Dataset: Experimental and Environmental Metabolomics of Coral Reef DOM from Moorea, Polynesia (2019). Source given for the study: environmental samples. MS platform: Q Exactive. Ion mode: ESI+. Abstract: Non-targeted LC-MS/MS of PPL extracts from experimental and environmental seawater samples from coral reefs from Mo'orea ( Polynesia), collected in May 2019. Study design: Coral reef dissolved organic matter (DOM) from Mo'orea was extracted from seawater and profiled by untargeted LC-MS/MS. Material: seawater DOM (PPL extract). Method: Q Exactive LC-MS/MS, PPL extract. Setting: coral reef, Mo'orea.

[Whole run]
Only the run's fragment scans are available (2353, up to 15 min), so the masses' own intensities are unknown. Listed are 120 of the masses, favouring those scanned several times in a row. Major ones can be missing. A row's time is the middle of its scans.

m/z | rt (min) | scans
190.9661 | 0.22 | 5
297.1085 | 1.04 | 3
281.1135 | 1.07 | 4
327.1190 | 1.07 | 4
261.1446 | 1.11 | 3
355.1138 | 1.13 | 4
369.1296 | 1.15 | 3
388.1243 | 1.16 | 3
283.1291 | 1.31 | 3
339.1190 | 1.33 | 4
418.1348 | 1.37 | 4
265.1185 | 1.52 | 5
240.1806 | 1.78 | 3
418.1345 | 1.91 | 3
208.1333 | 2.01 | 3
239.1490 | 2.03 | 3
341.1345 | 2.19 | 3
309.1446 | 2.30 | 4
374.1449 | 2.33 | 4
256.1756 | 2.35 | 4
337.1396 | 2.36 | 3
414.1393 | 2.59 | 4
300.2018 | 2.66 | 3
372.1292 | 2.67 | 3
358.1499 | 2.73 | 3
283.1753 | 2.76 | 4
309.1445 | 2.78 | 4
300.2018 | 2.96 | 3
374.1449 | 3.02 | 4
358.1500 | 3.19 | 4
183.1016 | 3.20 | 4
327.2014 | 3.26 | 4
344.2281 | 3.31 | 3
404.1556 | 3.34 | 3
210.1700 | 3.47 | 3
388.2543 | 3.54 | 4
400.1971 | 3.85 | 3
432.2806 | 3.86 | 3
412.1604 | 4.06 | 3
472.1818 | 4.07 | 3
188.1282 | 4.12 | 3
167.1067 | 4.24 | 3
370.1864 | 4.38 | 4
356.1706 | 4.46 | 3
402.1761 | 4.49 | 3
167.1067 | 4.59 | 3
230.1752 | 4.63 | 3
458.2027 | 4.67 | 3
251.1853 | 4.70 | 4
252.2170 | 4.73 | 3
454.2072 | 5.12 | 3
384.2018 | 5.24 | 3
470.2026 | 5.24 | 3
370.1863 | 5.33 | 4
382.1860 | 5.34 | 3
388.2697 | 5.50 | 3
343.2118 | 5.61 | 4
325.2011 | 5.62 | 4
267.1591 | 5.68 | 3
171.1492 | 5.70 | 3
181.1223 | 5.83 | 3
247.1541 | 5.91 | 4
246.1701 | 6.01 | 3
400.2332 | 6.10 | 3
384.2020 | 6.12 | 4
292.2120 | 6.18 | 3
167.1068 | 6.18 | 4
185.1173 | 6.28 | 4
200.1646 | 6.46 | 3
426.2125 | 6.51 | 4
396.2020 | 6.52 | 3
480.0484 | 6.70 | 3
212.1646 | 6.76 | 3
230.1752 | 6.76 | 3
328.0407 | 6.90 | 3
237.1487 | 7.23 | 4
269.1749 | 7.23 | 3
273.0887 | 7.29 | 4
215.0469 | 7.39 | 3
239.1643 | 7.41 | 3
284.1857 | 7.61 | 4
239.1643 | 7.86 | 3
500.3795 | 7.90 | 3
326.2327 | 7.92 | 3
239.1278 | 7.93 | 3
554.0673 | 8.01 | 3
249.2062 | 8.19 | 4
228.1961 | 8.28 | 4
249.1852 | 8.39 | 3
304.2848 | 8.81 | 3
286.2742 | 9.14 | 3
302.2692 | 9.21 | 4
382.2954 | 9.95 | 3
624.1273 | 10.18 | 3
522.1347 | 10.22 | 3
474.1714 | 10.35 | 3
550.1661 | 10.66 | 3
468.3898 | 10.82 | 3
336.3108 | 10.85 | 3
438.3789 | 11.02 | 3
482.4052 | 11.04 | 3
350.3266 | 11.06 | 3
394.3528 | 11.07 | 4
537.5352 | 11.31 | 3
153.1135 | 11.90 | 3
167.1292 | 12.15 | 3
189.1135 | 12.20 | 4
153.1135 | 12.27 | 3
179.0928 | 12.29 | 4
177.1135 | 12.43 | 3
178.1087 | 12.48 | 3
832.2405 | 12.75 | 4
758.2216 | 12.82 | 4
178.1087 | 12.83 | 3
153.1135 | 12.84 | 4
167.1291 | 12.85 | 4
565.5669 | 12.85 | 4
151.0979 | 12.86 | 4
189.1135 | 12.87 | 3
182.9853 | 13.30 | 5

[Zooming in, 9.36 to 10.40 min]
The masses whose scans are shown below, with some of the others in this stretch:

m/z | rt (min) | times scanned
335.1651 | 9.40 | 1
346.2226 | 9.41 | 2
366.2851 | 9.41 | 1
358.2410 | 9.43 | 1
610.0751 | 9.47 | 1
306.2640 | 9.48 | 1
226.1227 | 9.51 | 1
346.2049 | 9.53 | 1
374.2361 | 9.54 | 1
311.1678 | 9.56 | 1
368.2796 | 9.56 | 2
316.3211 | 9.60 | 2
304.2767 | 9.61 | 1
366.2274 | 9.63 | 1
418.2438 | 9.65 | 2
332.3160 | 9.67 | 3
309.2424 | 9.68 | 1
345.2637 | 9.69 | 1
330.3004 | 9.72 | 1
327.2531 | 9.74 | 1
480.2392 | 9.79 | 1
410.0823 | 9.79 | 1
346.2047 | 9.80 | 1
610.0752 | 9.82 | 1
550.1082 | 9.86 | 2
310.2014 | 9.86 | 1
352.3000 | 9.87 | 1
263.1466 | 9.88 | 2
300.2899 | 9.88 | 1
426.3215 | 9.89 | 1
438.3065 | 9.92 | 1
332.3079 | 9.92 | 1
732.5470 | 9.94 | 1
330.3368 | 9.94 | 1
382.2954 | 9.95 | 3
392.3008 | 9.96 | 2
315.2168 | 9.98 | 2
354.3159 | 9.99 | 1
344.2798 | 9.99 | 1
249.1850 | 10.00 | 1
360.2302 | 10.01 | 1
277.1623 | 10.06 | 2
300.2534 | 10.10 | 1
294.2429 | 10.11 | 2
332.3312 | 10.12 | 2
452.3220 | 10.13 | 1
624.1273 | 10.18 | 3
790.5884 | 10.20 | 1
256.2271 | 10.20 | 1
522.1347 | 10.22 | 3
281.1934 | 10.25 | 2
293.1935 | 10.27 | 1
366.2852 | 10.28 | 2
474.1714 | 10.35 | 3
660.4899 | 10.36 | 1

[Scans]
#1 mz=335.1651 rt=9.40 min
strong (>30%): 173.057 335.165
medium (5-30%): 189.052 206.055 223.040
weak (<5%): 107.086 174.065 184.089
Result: C17H28NaO3S+; most likely C17H28O3S as [M+Na]+. No structure assigned. This scan alone may not settle the call. Estimated probability 0.77.
Annotated peaks: 173.057 = C9H10NaO2+ (loss of C8H18OS); 189.052 = C9H10NaO3+ (loss of C8H18S); 223.040 = C9H12NaO3S+ (loss of C8H16); 335.165 = precursor

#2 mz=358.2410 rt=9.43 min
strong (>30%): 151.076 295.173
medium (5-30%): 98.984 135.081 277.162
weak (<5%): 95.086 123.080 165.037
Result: Tentative formulas, best first: C19H36NO3S+ 0.69. The first would be C19H35NO3S as [M+H]+. Assuming C19H36NO3S+: assigned ions: 295.173 C17H27O2S+, 277.162 C17H25OS+, 165.037 C9H9OS+, 151.076 C9H11O2+, 135.081 C9H11O+.

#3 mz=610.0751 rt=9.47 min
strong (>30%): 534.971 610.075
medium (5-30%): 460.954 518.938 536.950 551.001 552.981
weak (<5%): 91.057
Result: Losses from the precursor: C3H9N to 551.001. Tentative formulas, best first: C28H21NO13P+ 0.41.

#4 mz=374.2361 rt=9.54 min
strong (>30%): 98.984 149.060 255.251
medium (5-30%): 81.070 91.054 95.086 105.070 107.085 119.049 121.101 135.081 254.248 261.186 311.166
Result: Fragments with one fitting formula: 135.081 C9H11O+, 121.101 C9H13+, 107.085 C8H11+, 105.070 C8H9+, 95.086 C7H11+, 91.054 C7H7+, 81.070 C6H9+.

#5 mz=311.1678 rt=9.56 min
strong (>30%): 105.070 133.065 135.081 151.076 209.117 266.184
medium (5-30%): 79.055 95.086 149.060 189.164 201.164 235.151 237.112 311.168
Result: Fragments with one fitting formula: 151.076 C9H11O2+, 135.081 C9H11O+, 105.070 C8H9+, 95.086 C7H11+, 79.055 C6H7+.

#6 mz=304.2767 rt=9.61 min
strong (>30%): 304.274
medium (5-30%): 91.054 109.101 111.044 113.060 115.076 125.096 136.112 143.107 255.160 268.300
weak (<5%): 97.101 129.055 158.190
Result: Losses from the precursor: HCl to 268.300. Fragments with one fitting formula: 158.190 C10H24N+, 136.112 C9H14N+, 109.101 C8H13+, 97.101 C7H13+, 91.054 C7H7+.

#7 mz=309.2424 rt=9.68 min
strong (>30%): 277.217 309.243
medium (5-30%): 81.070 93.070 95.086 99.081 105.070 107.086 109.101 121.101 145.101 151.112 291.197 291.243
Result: C19H33O3+; most likely C19H32O3 as [M+H]+. No structure assigned. Estimated probability 0.71.
Annotated peaks: 81.070 = C6H9+; 93.070 = C7H9+; 95.086 = C7H11+; 99.081 = C6H11O+; 105.070 = C8H9+; 107.086 = C8H11+; 109.101 = C8H13+; 121.101 = C9H13+ (loss of C10H20O3); 145.101 = C11H13+; 151.112 = C10H15O+ (loss of C9H18O2); 277.217 = C18H29O2+ (loss of CH4O); 309.243 = precursor

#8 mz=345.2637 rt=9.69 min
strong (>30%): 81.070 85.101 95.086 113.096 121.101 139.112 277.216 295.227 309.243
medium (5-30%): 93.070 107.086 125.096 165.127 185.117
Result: A weak lead: FA 18:1;O3 methyl ester, C19H36O5, [M+H]+. Estimated probability 0.54.
Annotated peaks: 81.070 = C6H9+; 85.101 = C6H13+; 93.070 = C7H9+; 95.086 = C7H11+; 107.086 = C8H11+; 113.096 = C7H13O+; 121.101 = C9H13+; 125.096 = C8H13O+; 139.112 = C9H15O+; 165.127 = C11H17O+; 185.117 = C10H17O3+ (loss of C9H20O2); 277.216 = C18H29O2+; 295.227 = C18H31O3+; 309.243 = C19H33O3+ (loss of 2 H2O)

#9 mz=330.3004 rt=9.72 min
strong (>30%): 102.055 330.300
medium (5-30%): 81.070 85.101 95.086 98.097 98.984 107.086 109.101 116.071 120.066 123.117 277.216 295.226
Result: Tentatively CCCCCCCCCCCCCCCNC(C(=O)O)C(C)O or a related isomer (C19H39NO3, [M+H]+). Estimated probability 0.51.
Annotated peaks: 81.070 = C6H9+; 85.101 = C6H13+; 95.086 = C7H11+; 98.097 = C6H12N+; 102.055 = C4H8NO2+; 107.086 = C8H11+; 109.101 = C8H13+; 116.071 = C5H10NO2+; 120.066 = C4H10NO3+; 123.117 = C9H15+; 330.300 = precursor

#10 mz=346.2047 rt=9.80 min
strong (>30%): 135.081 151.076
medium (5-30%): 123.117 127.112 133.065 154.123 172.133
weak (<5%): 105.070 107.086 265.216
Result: Tentative formulas, best first: C17H32NO4S+ 0.78. The first would be C17H31NO4S as [M+H]+. Assuming C17H32NO4S+: fragment formulas: 265.216 C17H29O2+, 172.133 C9H18NO2+, 154.123 C9H16NO+, 151.076 C9H11O2+, 135.081 C9H11O+, 133.065 C9H9O+, 127.112 C8H15O+, 123.117 C9H15+.

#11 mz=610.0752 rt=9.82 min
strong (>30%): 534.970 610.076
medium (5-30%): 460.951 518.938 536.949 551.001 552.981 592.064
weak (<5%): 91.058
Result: Losses from the precursor: C3H9N to 551.001.

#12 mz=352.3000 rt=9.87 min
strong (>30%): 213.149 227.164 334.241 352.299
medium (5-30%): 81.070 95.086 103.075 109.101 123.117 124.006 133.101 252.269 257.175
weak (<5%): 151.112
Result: Fragments with one fitting formula: 133.101 C10H13+, 123.117 C9H15+, 109.101 C8H13+, 103.075 C5H11O2+, 95.086 C7H11+, 81.070 C6H9+.

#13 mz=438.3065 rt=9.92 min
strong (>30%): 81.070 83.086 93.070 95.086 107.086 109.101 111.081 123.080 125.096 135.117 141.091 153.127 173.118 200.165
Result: Tentative formulas, best first: C21H44NO8+ 0.83. Assuming C21H44NO8+: assigned ions: 200.165 C11H22NO2+, 173.118 C9H17O3+, 153.127 C10H17O+, 141.091 C8H13O2+, 135.117 C10H15+, 125.096 C8H13O+, 123.080 C8H11O+, 111.081 C7H11O+, 109.101 C8H13+, 107.086 C8H11+, 95.086 C7H11+, 93.070 C7H9+, 83.086 C6H11+, 81.070 C6H9+.

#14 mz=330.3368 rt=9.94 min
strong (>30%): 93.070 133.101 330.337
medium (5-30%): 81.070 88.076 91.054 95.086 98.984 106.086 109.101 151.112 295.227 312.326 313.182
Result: Composition C20H44NO2+; not identified further.

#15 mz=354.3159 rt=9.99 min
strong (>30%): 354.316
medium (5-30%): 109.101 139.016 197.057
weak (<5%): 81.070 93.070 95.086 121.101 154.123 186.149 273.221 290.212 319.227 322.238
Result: Fragments with one fitting formula: 154.123 C9H16NO+, 121.101 C9H13+, 109.101 C8H13+, 95.086 C7H11+, 93.070 C7H9+, 81.070 C6H9+.

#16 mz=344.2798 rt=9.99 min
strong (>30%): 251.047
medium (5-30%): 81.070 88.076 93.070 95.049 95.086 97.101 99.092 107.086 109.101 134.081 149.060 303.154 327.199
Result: Ion formula probably C19H38NO4+. This ion alone may not settle the call.

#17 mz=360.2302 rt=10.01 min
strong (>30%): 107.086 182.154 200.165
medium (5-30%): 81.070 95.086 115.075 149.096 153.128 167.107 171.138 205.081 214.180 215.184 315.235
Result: Fragments with one fitting formula: 171.138 C10H19O2+, 167.107 C10H15O2+, 153.128 C10H17O+, 149.096 C10H13O+, 115.075 C6H11O2+, 107.086 C8H11+, 95.086 C7H11+, 81.070 C6H9+.

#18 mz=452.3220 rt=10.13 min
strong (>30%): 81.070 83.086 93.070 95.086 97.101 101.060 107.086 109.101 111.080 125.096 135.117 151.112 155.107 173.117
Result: Ion formula probably C22H46NO8+. This ion alone may not settle the call. Estimated probability 0.78.
Annotated peaks: 81.070 = C6H9+; 83.086 = C6H11+; 93.070 = C7H9+; 95.086 = C7H11+; 97.101 = C7H13+; 101.060 = C5H9O2+; 107.086 = C8H11+; 109.101 = C8H13+; 111.080 = C7H11O+; 125.096 = C8H13O+; 135.117 = C10H15+; 151.112 = C10H15O+; 155.107 = C9H15O2+; 173.117 = C9H17O3+

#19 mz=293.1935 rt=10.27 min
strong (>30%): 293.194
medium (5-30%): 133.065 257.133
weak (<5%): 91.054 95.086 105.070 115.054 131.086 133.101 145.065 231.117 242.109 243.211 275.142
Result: Fragments with one fitting formula: 133.101 C10H13+, 131.086 C10H11+, 105.070 C8H9+, 95.086 C7H11+, 91.054 C7H7+.

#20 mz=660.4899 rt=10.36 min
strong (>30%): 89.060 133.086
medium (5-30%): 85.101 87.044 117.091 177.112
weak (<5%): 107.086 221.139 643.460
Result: Tentatively CCCCCCCCCCOCCOCCOCCOCCOCCOCCOCCOCCOCCOCCOCCO or a related isomer (C32H66O12, [M+NH4]+). Estimated probability 0.58. Likely class: Organooxygen compounds.
Annotated peaks: 85.101 = C6H13+; 87.044 = C4H7O2+; 89.060 = C4H9O2+; 117.091 = C6H13O2+; 133.086 = C6H13O3+; 177.112 = C8H17O4+

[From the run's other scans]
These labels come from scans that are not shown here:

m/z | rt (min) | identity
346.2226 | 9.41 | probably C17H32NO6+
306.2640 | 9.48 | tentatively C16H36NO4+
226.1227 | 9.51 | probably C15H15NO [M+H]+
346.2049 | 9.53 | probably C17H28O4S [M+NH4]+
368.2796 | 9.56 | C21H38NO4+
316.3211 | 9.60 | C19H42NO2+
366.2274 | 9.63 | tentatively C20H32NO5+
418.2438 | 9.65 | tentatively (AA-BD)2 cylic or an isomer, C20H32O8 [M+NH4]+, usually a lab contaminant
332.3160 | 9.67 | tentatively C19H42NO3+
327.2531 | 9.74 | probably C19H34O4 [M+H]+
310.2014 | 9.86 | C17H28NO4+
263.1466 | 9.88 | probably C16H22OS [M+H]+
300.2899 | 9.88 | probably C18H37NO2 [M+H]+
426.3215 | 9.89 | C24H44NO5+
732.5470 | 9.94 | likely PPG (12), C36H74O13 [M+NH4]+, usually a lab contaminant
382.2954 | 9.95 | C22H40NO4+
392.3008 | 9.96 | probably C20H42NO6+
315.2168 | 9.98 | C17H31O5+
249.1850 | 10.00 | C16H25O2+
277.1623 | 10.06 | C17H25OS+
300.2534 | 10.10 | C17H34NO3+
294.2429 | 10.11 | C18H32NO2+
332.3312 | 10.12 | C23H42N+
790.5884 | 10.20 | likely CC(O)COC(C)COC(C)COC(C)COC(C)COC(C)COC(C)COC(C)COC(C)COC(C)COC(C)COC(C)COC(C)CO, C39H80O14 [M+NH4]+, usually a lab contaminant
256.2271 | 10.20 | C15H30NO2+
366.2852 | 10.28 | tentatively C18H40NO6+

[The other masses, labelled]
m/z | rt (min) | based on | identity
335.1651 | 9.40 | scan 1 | probably C17H28O3S [M+Na]+
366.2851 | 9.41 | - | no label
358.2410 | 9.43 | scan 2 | no label
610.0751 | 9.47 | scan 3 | no label
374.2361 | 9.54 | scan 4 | no label
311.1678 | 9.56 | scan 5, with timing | probably [M+H-H2O]+ of the molecule that gives 346.2049 (C17H28O4S)
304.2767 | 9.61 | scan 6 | no label
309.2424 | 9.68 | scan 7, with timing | probably [M+H-2H2O]+ of the molecule that gives 345.2637 (tentatively FA 18:1;O3 methyl ester)
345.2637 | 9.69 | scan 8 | tentatively FA 18:1;O3 methyl ester, C19H36O5 [M+H]+
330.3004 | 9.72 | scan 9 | tentatively CCCCCCCCCCCCCCCNC(C(=O)O)C(C)O or an isomer, C19H39NO3 [M+H]+
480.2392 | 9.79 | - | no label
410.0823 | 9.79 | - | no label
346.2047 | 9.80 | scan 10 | no label
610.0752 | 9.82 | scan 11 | no label
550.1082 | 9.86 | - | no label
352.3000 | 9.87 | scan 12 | no label
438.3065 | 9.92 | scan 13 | no label
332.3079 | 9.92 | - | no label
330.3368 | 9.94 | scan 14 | probably C20H44NO2+
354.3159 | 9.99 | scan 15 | no label
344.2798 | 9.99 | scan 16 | tentatively C19H38NO4+
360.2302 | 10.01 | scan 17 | no label
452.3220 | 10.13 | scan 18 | tentatively C22H46NO8+
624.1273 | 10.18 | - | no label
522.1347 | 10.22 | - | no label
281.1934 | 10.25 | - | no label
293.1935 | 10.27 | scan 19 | no label
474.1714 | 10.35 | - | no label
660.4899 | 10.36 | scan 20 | tentatively CCCCCCCCCCOCCOCCOCCOCCOCCOCCOCCOCCOCCOCCOCCO or an isomer, C32H66O12 [M+NH4]+, usually a lab contaminant

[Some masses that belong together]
- At 9.53 min, 2 masses probably come from one molecule, C17H28O4S: 346.2049 [M+NH4]+ and 311.1678 [M+H-H2O]+.
- At 9.69 min, 2 masses probably come from one molecule, tentatively FA 18:1;O3 methyl ester (C19H36O5): 345.2637 [M+H]+ and 309.2424 [M+H-2H2O]+.